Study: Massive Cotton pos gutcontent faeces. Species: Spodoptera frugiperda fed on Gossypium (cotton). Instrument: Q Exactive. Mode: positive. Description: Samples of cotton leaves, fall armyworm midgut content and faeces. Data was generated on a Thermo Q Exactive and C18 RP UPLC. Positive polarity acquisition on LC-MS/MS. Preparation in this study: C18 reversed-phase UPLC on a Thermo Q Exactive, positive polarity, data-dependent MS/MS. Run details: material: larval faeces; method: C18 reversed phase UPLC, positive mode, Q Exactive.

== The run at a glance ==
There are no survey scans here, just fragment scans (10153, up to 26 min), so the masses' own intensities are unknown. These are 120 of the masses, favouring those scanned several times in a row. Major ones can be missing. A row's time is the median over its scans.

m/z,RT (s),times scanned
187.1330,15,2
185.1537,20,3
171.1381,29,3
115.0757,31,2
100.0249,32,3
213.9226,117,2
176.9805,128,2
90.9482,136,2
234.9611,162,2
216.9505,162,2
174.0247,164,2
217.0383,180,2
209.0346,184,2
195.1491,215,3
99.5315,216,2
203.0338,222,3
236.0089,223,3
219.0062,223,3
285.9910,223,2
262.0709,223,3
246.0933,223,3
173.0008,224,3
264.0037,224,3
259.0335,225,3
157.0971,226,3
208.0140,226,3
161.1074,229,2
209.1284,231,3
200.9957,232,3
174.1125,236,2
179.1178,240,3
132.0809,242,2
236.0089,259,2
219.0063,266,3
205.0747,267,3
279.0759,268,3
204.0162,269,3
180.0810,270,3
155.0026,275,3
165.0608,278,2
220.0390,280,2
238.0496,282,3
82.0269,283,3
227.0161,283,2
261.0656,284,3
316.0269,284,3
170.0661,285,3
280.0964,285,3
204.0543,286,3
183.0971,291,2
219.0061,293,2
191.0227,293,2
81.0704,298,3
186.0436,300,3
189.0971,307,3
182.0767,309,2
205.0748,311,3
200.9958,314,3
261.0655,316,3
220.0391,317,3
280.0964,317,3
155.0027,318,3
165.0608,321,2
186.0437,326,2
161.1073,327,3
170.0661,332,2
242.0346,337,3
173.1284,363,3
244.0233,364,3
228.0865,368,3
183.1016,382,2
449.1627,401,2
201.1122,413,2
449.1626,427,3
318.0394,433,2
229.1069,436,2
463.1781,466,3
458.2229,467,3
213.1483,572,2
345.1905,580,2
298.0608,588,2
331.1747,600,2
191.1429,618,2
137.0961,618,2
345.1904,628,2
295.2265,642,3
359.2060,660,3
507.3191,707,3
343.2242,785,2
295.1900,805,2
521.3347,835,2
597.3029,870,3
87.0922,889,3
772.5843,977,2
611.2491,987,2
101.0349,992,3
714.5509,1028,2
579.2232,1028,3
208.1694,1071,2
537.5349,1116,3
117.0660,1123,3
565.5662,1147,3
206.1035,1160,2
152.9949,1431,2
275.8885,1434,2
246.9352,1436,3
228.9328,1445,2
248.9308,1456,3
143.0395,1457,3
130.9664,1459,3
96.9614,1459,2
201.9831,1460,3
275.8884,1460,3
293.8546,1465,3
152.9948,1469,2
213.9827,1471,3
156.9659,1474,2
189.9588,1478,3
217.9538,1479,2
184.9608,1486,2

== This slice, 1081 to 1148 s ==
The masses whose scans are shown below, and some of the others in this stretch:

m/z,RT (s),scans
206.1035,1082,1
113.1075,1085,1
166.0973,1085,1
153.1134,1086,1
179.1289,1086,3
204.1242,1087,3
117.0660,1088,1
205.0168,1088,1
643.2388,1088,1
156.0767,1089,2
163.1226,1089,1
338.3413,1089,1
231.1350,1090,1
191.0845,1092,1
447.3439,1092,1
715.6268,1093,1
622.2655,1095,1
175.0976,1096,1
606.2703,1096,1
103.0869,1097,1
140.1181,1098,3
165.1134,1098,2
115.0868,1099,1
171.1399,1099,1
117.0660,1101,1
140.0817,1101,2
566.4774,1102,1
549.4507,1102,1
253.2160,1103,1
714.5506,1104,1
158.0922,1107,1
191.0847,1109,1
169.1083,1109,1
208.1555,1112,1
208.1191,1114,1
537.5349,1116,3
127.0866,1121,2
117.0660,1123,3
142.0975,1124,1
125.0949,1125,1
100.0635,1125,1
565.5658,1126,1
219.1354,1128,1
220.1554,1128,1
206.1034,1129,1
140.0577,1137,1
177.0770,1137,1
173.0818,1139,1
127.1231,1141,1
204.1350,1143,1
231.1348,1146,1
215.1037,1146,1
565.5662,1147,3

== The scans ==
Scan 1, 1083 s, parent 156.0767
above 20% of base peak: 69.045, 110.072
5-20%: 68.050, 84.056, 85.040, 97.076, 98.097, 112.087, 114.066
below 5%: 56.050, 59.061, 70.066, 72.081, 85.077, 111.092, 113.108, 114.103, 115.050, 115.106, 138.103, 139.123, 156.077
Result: Ion C6H10N3O2+, likely [M+H]+ of C6H9N3O2; structure open.
Ranked candidates for C6H9N3O2 [M+H]+:
- 13% histidine, NC(Cc1c[nH]cn1)C(=O)O
- 7% 3-(1-Pyrazolyl)-alanine, NC(Cn1cccn1)C(=O)O
- 7% 2-(pyrazol-1-ylamino)propanoic acid, CC(Nn1cccn1)C(=O)O
- 73% something else
Fragment ions:
- m/z 68.050 C4H6N+ loss of C2H4N2O2
- m/z 69.045 C3H5N2+ loss of C3H5NO2
- m/z 84.056 C3H6N3+ loss of C3H4O2
- m/z 85.040 C3H5N2O+ loss of C3H5NO
- m/z 97.076 C5H9N2+ loss of CHNO2
- m/z 110.072 C5H8N3+ loss of CH2O2
- m/z 112.087 C5H10N3+ loss of CO2
- m/z 114.066 C4H8N3O+ loss of C2H2O
- m/z 156.077 C6H10N3O2+ precursor

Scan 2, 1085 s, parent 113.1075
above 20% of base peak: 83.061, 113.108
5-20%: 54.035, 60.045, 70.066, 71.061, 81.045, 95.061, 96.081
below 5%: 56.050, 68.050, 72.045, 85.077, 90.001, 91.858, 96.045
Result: Ion C6H13N2+, likely [M+H]+ of C6H12N2; structure open.
Fragment ions:
- m/z 54.035 C3H4N+ loss of C3H9N
- m/z 70.066 C4H8N+ loss of C2H5N
- m/z 71.061 C3H7N2+ loss of C3H6
- m/z 83.061 C4H7N2+ loss of C2H6
- m/z 96.081 C6H10N+ loss of NH3
- m/z 113.108 C6H13N2+ precursor

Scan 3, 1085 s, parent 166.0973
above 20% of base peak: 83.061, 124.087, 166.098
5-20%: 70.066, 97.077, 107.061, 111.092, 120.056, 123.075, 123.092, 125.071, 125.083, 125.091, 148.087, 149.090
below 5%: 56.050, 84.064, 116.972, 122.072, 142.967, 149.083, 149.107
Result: Ion C8H12N3O+, likely [M+H]+ of C8H11N3O; structure open.
Ranked candidates for C8H11N3O [M+H]+:
- 7% N-(2,5-dimethylpyrimidin-4-yl)acetamide, CC(=O)Nc1nc(C)ncc1C (in silico)
- 4% CC(=O)Nc1cnc(C)nc1C (in silico)
- 89% something else
Fragment ions:
- m/z 56.050 C3H6N+
- m/z 70.066 C4H8N+ loss of C4H4N2O
- m/z 83.061 C4H7N2+ loss of C4H5NO
- m/z 97.077 C5H9N2+ loss of C3H3NO
- m/z 107.061 C6H7N2+ loss of C2H5NO
- m/z 111.092 C6H11N2+ loss of C2HNO
- m/z 120.056 C6H6N3+ loss of C2H6O
- m/z 122.072 C6H8N3+ loss of C2H4O
- m/z 123.092 C7H11N2+ loss of HNCO
- m/z 124.087 C6H10N3+ loss of C2H2O
- m/z 125.071 C6H9N2O+ loss of C2H3N
- m/z 148.087 C8H10N3+ loss of H2O
- m/z 166.098 C8H12N3O+ precursor

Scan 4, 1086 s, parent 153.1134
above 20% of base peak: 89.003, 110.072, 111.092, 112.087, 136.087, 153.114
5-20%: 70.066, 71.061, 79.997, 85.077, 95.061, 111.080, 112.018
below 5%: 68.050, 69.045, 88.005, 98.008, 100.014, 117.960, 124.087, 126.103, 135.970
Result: The ion is C7H13N4+.
Fragment ions:
- m/z 70.066 C4H8N+ loss of C3H5N3
- m/z 71.061 C3H7N2+ loss of C4H6N2
- m/z 85.077 C4H9N2+ loss of C3H4N2
- m/z 95.061 C5H7N2+ loss of C2H6N2
- m/z 110.072 C5H8N3+ loss of C2H5N
- m/z 111.092 C6H11N2+ loss of CH2N2
- m/z 112.087 C5H10N3+ loss of C2H3N
- m/z 124.087 C6H10N3+ loss of CH3N
- m/z 136.087 C7H10N3+ loss of NH3
- m/z 153.114 C7H13N4+ precursor

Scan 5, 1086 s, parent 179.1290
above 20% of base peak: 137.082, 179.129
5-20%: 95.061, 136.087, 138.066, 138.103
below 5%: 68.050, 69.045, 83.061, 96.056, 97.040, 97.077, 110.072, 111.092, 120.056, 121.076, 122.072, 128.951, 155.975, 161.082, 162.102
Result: The ion is C9H15N4+.
Fragment ions:
- m/z 95.061 C5H7N2+ loss of C4H8N2
- m/z 110.072 C5H8N3+ loss of C4H7N
- m/z 136.087 C7H10N3+ loss of C2H5N
- m/z 137.082 C6H9N4+ loss of C3H6
- m/z 138.103 C7H12N3+ loss of C2H3N
- m/z 162.102 C9H12N3+ loss of NH3
- m/z 179.129 C9H15N4+ precursor

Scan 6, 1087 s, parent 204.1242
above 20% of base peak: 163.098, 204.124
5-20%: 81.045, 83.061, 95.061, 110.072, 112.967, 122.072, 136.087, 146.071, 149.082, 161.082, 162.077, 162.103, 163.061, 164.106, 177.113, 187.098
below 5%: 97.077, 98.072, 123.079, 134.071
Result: The ion is C10H14N5+.
Fragment ions:
- m/z 81.045 C4H5N2+
- m/z 83.061 C4H7N2+
- m/z 95.061 C5H7N2+
- m/z 97.077 C5H9N2+
- m/z 98.072 C4H8N3+
- m/z 110.072 C5H8N3+ loss of C5H6N2
- m/z 122.072 C6H8N3+ loss of C4H6N2
- m/z 134.071 C7H8N3+ loss of C3H6N2
- m/z 136.087 C7H10N3+ loss of C3H4N2
- m/z 146.071 C8H8N3+ loss of C2H6N2
- m/z 149.082 C7H9N4+ loss of C3H5N
- m/z 161.082 C8H9N4+ loss of C2H5N
- m/z 162.077 C7H8N5+ loss of C3H6
- m/z 162.103 C9H12N3+ loss of CH2N2
- m/z 163.098 C8H11N4+ loss of C2H3N
- m/z 164.106 C8H12N4+•
- m/z 187.098 C10H11N4+ loss of NH3
- m/z 204.124 C10H14N5+ precursor

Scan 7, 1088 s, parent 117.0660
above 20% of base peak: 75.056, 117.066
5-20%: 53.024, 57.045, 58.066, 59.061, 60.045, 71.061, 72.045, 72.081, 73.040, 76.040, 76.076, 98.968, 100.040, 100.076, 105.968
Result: Ion C4H9N2O2+, likely [M+H]+ of C4H8N2O2; structure open.
Ranked candidates for C4H8N2O2 [M+H]+:
- 11% N-acetyl-2-aminoacetamide, CC(=O)NC(=O)CN
- 9% N-Acetylglycinamide, CC(=O)NCC(N)=O
- 80% something else
Fragment ions:
- m/z 57.045 C2H5N2+ loss of C2H4O2
- m/z 58.066 C3H8N+ loss of CHNO2
- m/z 59.061 C2H7N2+ loss of C2H2O2
- m/z 60.045 C2H6NO+ loss of C2H3NO
- m/z 71.061 C3H7N2+ loss of CH2O2
- m/z 72.045 C3H6NO+ loss of CH3NO
- m/z 73.040 C2H5N2O+ loss of C2H4O
- m/z 75.056 C2H7N2O+ loss of C2H2O
- m/z 76.040 C2H6NO2+ loss of C2H3N
- m/z 100.040 C4H6NO2+ loss of NH3
- m/z 117.066 C4H9N2O2+ precursor

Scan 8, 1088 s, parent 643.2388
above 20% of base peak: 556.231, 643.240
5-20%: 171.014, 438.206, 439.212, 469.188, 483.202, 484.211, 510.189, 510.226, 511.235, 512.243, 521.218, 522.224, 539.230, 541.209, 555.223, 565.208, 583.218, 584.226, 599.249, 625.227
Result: Tentative composition C34H35N4O9+.
Fragment ions:
- m/z 483.202 C27H31O8+
- m/z 510.189 C26H28N3O8+
- m/z 512.243 C30H32N4O4+•
- m/z 521.218 C30H33O8+
- m/z 522.224 C28H32N3O7+
- m/z 541.209 C30H29N4O6+
- m/z 583.218 C32H31N4O7+ loss of C2H4O2
- m/z 584.226 C32H32N4O7+•
- m/z 599.249 C33H35N4O7+ loss of CO2
- m/z 643.240 C34H35N4O9+ precursor

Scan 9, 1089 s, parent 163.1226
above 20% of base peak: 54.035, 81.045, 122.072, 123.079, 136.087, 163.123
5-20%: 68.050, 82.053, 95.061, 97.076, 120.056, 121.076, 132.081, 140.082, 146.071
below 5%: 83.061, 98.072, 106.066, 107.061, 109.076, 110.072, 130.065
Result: Tentative composition C10H15N2+.

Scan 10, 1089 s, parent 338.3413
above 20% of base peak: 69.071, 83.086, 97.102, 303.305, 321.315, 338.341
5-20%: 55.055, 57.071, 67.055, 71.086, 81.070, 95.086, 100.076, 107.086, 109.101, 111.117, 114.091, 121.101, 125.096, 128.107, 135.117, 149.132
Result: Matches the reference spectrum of FA 22:1 amide: C22H43NO, ion [M+H]+.
Fragment ions:
- m/z 55.055 C4H7+
- m/z 57.071 C4H9+
- m/z 67.055 C5H7+
- m/z 69.071 C5H9+
- m/z 71.086 C5H11+
- m/z 81.070 C6H9+
- m/z 83.086 C6H11+
- m/z 95.086 C7H11+
- m/z 97.102 C7H13+
- m/z 100.076 C5H10NO+
- m/z 107.086 C8H11+
- m/z 109.101 C8H13+
- m/z 111.117 C8H15+
- m/z 114.091 C6H12NO+
- m/z 121.101 C9H13+
- m/z 125.096 C8H13O+
- m/z 128.107 C7H14NO+
- m/z 135.117 C10H15+
- m/z 149.132 C11H17+
- m/z 303.305 C22H39+ loss of H2O + NH3
- m/z 338.341 C22H44NO+ precursor

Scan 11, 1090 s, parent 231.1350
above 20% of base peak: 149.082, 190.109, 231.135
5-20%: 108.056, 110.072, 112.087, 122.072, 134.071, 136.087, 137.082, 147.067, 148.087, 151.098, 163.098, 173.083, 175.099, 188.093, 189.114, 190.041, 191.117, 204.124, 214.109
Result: The ion is C11H15N6+. Another ion of the same compound would help confirm this.
Fragment ions:
- m/z 108.056 C5H6N3+
- m/z 110.072 C5H8N3+
- m/z 112.087 C5H10N3+
- m/z 122.072 C6H8N3+
- m/z 134.071 C7H8N3+ loss of C4H7N3
- m/z 136.087 C7H10N3+ loss of C4H5N3
- m/z 137.082 C6H9N4+ loss of C5H6N2
- m/z 147.067 C7H7N4+ loss of C4H8N2
- m/z 148.087 C8H10N3+ loss of C3H5N3
- m/z 149.082 C7H9N4+ loss of C4H6N2
- m/z 151.098 C7H11N4+ loss of C4H4N2
- m/z 163.098 C8H11N4+ loss of C3H4N2
- m/z 173.083 C9H9N4+ loss of C2H6N2
- m/z 175.099 C9H11N4+ loss of C2H4N2
- m/z 188.093 C9H10N5+ loss of C2H5N
- m/z 189.114 C10H13N4+ loss of CH2N2
- m/z 190.109 C9H12N5+ loss of C2H3N
- m/z 191.117 C9H13N5+•
- m/z 204.124 C10H14N5+ loss of HCN
- m/z 214.109 C11H12N5+ loss of NH3
- m/z 231.135 C11H15N6+ precursor

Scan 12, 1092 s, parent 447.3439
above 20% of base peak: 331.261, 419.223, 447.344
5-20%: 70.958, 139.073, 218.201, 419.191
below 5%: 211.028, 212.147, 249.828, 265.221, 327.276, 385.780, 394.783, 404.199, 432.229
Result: Ion C26H48NaO4+, likely [M+Na]+ of C26H48O4; structure open. Likely class: Fatty Acyls.
Fragment ions:
- m/z 139.073 C6H12NaO2+
- m/z 331.261 C20H36NaO2+
- m/z 447.344 C26H48NaO4+ precursor

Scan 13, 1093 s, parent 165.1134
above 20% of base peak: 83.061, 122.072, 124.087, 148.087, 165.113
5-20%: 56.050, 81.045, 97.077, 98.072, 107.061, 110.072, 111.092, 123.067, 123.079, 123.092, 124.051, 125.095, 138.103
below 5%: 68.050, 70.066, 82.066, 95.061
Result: The ion is C8H13N4+.
Fragment ions:
- m/z 56.050 C3H6N+
- m/z 68.050 C4H6N+ loss of C4H7N3
- m/z 70.066 C4H8N+ loss of C4H5N3
- m/z 81.045 C4H5N2+ loss of C4H8N2
- m/z 82.066 C5H8N+ loss of C3H5N3
- m/z 83.061 C4H7N2+ loss of C4H6N2
- m/z 95.061 C5H7N2+ loss of C3H6N2
- m/z 97.077 C5H9N2+ loss of C3H4N2
- m/z 98.072 C4H8N3+ loss of C4H5N
- m/z 107.061 C6H7N2+ loss of C2H6N2
- m/z 110.072 C5H8N3+ loss of C3H5N
- m/z 111.092 C6H11N2+ loss of C2H2N2
- m/z 122.072 C6H8N3+ loss of C2H5N
- m/z 123.067 C5H7N4+ loss of C3H6
- m/z 123.092 C7H11N2+ loss of CH2N2
- m/z 124.087 C6H10N3+ loss of C2H3N
- m/z 138.103 C7H12N3+ loss of HCN
- m/z 148.087 C8H10N3+ loss of NH3
- m/z 165.113 C8H13N4+ precursor

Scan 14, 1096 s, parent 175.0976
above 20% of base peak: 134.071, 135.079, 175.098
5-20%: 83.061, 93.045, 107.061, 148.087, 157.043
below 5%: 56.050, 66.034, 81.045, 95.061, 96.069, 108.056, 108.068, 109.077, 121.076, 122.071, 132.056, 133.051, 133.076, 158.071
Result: The ion is C9H11N4+.
Fragment ions:
- m/z 66.034 C4H4N+
- m/z 83.061 C4H7N2+ loss of C5H4N2
- m/z 93.045 C5H5N2+ loss of C4H6N2
- m/z 95.061 C5H7N2+ loss of C4H4N2
- m/z 107.061 C6H7N2+ loss of C3H4N2
- m/z 108.056 C5H6N3+ loss of C4H5N
- m/z 109.077 C6H9N2+ loss of C3H2N2
- m/z 121.076 C7H9N2+ loss of C2H2N2
- m/z 122.071 C6H8N3+ loss of C3H3N
- m/z 132.056 C7H6N3+ loss of C2H5N
- m/z 133.051 C6H5N4+ loss of C3H6
- m/z 133.076 C8H9N2+ loss of CH2N2
- m/z 134.071 C7H8N3+ loss of C2H3N
- m/z 135.079 C7H9N3+•
- m/z 148.087 C8H10N3+ loss of HCN
- m/z 158.071 C9H8N3+ loss of NH3
- m/z 175.098 C9H11N4+ precursor

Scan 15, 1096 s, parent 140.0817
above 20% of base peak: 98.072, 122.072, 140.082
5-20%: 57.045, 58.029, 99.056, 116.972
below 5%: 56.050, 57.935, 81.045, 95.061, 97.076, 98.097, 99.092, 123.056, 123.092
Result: The ion is C6H10N3O+. Likely class: Organonitrogen compounds.
Fragment ions:
- m/z 57.045 C2H5N2+ loss of C4H5NO
- m/z 58.029 C2H4NO+ loss of C4H6N2
- m/z 98.072 C4H8N3+ loss of C2H2O
- m/z 99.056 C4H7N2O+ loss of C2H3N
- m/z 122.072 C6H8N3+ loss of H2O
- m/z 140.082 C6H10N3O+ precursor

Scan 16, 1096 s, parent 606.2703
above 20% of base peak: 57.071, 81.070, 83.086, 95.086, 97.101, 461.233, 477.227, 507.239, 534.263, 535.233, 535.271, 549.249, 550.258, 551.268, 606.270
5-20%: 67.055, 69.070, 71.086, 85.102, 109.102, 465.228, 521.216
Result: Formula candidates: C34H40NO9+ 0.76. Under C34H40NO9+: assigned ions: 549.249 C32H37O8+, 535.271 C32H39O7+, 535.233 C31H35O8+, 521.216 C30H33O8+, 507.239 C30H35O7+, 477.227 C29H33O6+, 465.228 C28H33O6+, 461.233 C29H33O5+, 109.102 C8H13+, 97.101 C7H13+, 95.086 C7H11+, 85.102 C6H13+, 83.086 C6H11+, 81.070 C6H9+, 71.086 C5H11+, 69.070 C5H9+, 67.055 C5H7+, 57.071 C4H9+. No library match.

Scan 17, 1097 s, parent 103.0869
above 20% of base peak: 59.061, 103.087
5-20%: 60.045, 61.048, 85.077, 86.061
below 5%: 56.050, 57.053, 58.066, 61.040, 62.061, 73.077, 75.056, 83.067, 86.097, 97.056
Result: Ion C4H11N2O+, likely [M+H]+ of C4H10N2O; structure open.
Ranked candidates for C4H10N2O [M+H]+:
- 9% 2,5-dimethyl-1,3,4-oxadiazolidine, CC1NNC(C)O1
- 3% 3,5-dimethyl-1,2,4-oxadiazolidine, CC1NOC(C)N1
- 88% something else
Fragment ions:
- m/z 56.050 C3H6N+ loss of CH5NO
- m/z 59.061 C2H7N2+ loss of C2H4O
- m/z 60.045 C2H6NO+ loss of C2H5N
- m/z 85.077 C4H9N2+ loss of H2O
- m/z 86.061 C4H8NO+ loss of NH3
- m/z 103.087 C4H11N2O+ precursor

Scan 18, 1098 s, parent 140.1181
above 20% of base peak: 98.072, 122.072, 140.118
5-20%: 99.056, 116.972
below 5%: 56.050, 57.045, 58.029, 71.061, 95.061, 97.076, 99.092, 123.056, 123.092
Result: The ion is C7H14N3+.
Fragment ions:
- m/z 98.072 C4H8N3+ loss of C3H6
- m/z 140.118 C7H14N3+ precursor

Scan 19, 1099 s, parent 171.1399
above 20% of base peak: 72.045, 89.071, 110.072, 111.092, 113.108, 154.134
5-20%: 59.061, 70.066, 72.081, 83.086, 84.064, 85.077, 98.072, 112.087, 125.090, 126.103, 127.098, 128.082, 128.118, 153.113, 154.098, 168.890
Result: Fragments with one fitting formula: 83.086 C6H11+. Formula: undetermined. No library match.

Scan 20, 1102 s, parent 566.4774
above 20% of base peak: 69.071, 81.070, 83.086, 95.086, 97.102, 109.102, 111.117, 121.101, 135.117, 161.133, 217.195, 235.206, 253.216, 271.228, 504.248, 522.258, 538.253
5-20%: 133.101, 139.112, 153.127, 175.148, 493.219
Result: Tentative composition C34H64NO5+.
Fragment ions:
- m/z 69.071 C5H9+
- m/z 81.070 C6H9+
- m/z 83.086 C6H11+
- m/z 95.086 C7H11+
- m/z 97.102 C7H13+
- m/z 109.102 C8H13+
- m/z 111.117 C8H15+
- m/z 121.101 C9H13+
- m/z 133.101 C10H13+
- m/z 135.117 C10H15+
- m/z 139.112 C9H15O+
- m/z 153.127 C10H17O+
- m/z 161.133 C12H17+
- m/z 175.148 C13H19+
- m/z 217.195 C16H25+
- m/z 235.206 C16H27O+
- m/z 253.216 C16H29O2+
- m/z 271.228 C16H31O3+

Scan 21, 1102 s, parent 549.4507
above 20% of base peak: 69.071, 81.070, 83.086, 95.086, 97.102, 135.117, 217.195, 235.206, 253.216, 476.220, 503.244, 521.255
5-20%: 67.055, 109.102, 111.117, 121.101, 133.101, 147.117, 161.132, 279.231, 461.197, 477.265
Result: Fragments with one fitting formula: 161.132 C12H17+, 147.117 C11H15+, 135.117 C10H15+, 133.101 C10H13+, 121.101 C9H13+, 111.117 C8H15+, 109.102 C8H13+, 97.102 C7H13+, 95.086 C7H11+, 83.086 C6H11+, 81.070 C6H9+, 69.071 C5H9+, 67.055 C5H7+. Formula: undetermined. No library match.

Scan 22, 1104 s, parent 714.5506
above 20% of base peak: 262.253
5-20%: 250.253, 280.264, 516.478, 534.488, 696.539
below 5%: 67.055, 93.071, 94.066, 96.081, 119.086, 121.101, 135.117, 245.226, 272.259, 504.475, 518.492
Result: Ion C40H76NO9+, likely [M+H]+ of C40H75NO9; structure open.
Fragment ions:
- m/z 121.101 C9H13+
- m/z 250.253 C17H32N+
- m/z 262.253 C18H32N+
- m/z 280.264 C18H34NO+
- m/z 516.478 C34H62NO2+
- m/z 534.488 C34H64NO3+

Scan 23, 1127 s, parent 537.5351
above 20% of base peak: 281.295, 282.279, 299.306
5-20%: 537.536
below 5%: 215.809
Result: [M+H]+ of C34H68N2O2; probably N-[2-(hexadecanoylamino)ethyl]hexadecanamide, CCCCCCCCCCCCCCCC(=O)NCCNC(=O)CCCCCCCCCCCCCCC or a near isomer.
Fragment ions:
- m/z 281.295 C18H37N2+
- m/z 282.279 C18H36NO+
- m/z 299.306 C18H39N2O+
- m/z 537.536 C34H69N2O2+ precursor

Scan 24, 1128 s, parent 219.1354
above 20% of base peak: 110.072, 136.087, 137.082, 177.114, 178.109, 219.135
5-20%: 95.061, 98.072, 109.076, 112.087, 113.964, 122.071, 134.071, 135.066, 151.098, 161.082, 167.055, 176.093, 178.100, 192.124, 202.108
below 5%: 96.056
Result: Tentative composition C10H15N6+.
Fragment ions:
- m/z 95.061 C5H7N2+
- m/z 96.056 C4H6N3+
- m/z 98.072 C4H8N3+
- m/z 109.076 C6H9N2+
- m/z 110.072 C5H8N3+
- m/z 112.087 C5H10N3+
- m/z 122.071 C6H8N3+ loss of C4H7N3
- m/z 134.071 C7H8N3+ loss of C3H7N3
- m/z 135.066 C6H7N4+ loss of C4H8N2
- m/z 136.087 C7H10N3+ loss of C3H5N3
- m/z 137.082 C6H9N4+ loss of C4H6N2
- m/z 151.098 C7H11N4+ loss of C3H4N2
- m/z 161.082 C8H9N4+ loss of C2H6N2
- m/z 176.093 C8H10N5+ loss of C2H5N
- m/z 178.109 C8H12N5+ loss of C2H3N
- m/z 192.124 C9H14N5+ loss of HCN
- m/z 219.135 C10H15N6+ precursor

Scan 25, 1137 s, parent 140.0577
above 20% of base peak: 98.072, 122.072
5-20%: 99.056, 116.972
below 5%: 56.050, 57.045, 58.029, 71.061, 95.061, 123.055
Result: Fragments with one fitting formula: 99.056 C4H7N2O+. Formula: undetermined. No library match.

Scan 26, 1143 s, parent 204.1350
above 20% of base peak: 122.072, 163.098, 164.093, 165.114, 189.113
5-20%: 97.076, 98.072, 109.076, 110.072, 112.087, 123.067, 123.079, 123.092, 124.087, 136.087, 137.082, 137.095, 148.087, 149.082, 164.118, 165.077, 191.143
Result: Fragments with one fitting formula: 164.118 C9H14N3+, 148.087 C8H10N3+, 136.087 C7H10N3+, 112.087 C5H10N3+, 98.072 C4H8N3+, 97.076 C5H9N2+. Formula: undetermined. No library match.

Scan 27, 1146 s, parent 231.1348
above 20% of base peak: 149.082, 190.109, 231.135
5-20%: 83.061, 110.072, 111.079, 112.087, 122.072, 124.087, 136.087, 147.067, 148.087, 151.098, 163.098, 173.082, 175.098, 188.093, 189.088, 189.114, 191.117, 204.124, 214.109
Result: Tentative composition C11H15N6+.
Fragment ions:
- m/z 83.061 C4H7N2+
- m/z 110.072 C5H8N3+
- m/z 112.087 C5H10N3+
- m/z 122.072 C6H8N3+
- m/z 124.087 C6H10N3+
- m/z 136.087 C7H10N3+ loss of C4H5N3
- m/z 147.067 C7H7N4+ loss of C4H8N2
- m/z 148.087 C8H10N3+ loss of C3H5N3
- m/z 149.082 C7H9N4+ loss of C4H6N2
- m/z 151.098 C7H11N4+ loss of C4H4N2
- m/z 163.098 C8H11N4+ loss of C3H4N2
- m/z 173.082 C9H9N4+ loss of C2H6N2
- m/z 175.098 C9H11N4+ loss of C2H4N2
- m/z 188.093 C9H10N5+ loss of C2H5N
- m/z 189.114 C10H13N4+ loss of CH2N2
- m/z 190.109 C9H12N5+ loss of C2H3N
- m/z 191.117 C9H13N5+•
- m/z 204.124 C10H14N5+ loss of HCN
- m/z 214.109 C11H12N5+ loss of NH3
- m/z 231.135 C11H15N6+ precursor

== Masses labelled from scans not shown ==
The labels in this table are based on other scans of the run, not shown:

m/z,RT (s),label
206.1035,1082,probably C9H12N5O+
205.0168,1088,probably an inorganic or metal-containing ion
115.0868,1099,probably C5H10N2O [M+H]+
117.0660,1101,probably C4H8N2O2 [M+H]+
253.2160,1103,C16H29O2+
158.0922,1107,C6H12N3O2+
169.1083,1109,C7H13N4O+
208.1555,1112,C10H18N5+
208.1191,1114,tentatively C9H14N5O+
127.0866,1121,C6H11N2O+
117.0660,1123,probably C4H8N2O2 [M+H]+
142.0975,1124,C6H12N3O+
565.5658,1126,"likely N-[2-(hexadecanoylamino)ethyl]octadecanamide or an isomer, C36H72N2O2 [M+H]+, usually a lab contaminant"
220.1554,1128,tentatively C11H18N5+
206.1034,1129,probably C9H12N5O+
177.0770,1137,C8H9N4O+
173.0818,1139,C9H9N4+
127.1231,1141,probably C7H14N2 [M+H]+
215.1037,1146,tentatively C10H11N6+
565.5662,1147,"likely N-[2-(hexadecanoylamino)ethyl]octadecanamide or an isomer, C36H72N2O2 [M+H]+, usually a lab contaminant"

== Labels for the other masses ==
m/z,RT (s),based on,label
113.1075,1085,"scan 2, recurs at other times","probably C6H12N2 [M+H]+ (perhaps background, or a peak's tail)"
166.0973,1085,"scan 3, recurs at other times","probably C8H11N3O [M+H]+ (perhaps background, or a peak's tail)"
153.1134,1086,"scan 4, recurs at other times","C7H13N4+ (perhaps background, or a peak's tail)"
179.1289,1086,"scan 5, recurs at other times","C9H15N4+ (perhaps background, or a peak's tail)"
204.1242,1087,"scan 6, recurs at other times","C10H14N5+ (perhaps background, or a peak's tail)"
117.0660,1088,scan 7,probably C4H8N2O2 [M+H]+
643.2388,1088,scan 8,tentatively C34H35N4O9+
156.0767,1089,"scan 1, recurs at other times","probably C6H9N3O2 [M+H]+ (perhaps background, or a peak's tail)"
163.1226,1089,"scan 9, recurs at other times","tentatively C10H15N2+ (perhaps background, or a peak's tail)"
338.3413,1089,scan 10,"putatively FA 22:1 amide, C22H43NO [M+H]+, usually a lab contaminant"
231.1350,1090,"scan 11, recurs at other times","probably C11H15N6+ (perhaps background, or a peak's tail)"
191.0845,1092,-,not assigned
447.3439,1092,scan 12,probably C26H48O4 [M+Na]+
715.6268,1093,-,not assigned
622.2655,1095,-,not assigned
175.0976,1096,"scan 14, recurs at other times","C9H11N4+ (perhaps background, or a peak's tail)"
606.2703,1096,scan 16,not assigned
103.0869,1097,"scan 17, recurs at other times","probably C4H10N2O [M+H]+ (perhaps background, or a peak's tail)"
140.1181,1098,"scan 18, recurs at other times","C7H14N3+ (perhaps background, or a peak's tail)"
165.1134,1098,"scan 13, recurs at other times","C8H13N4+ (perhaps background, or a peak's tail)"
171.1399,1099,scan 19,not assigned
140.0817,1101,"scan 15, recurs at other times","C6H10N3O+ (perhaps background, or a peak's tail)"
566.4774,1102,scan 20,tentatively C34H64NO5+
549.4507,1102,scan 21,not assigned
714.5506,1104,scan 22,probably C40H75NO9 [M+H]+
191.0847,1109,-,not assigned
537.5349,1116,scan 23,"likely N-[2-(hexadecanoylamino)ethyl]hexadecanamide or an isomer, C34H68N2O2 [M+H]+, usually a lab contaminant"
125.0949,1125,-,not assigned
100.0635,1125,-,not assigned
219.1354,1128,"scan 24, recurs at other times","tentatively C10H15N6+ (perhaps background, or a peak's tail)"
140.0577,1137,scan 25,not assigned
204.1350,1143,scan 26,not assigned
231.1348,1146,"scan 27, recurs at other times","tentatively C11H15N6+ (perhaps background, or a peak's tail)"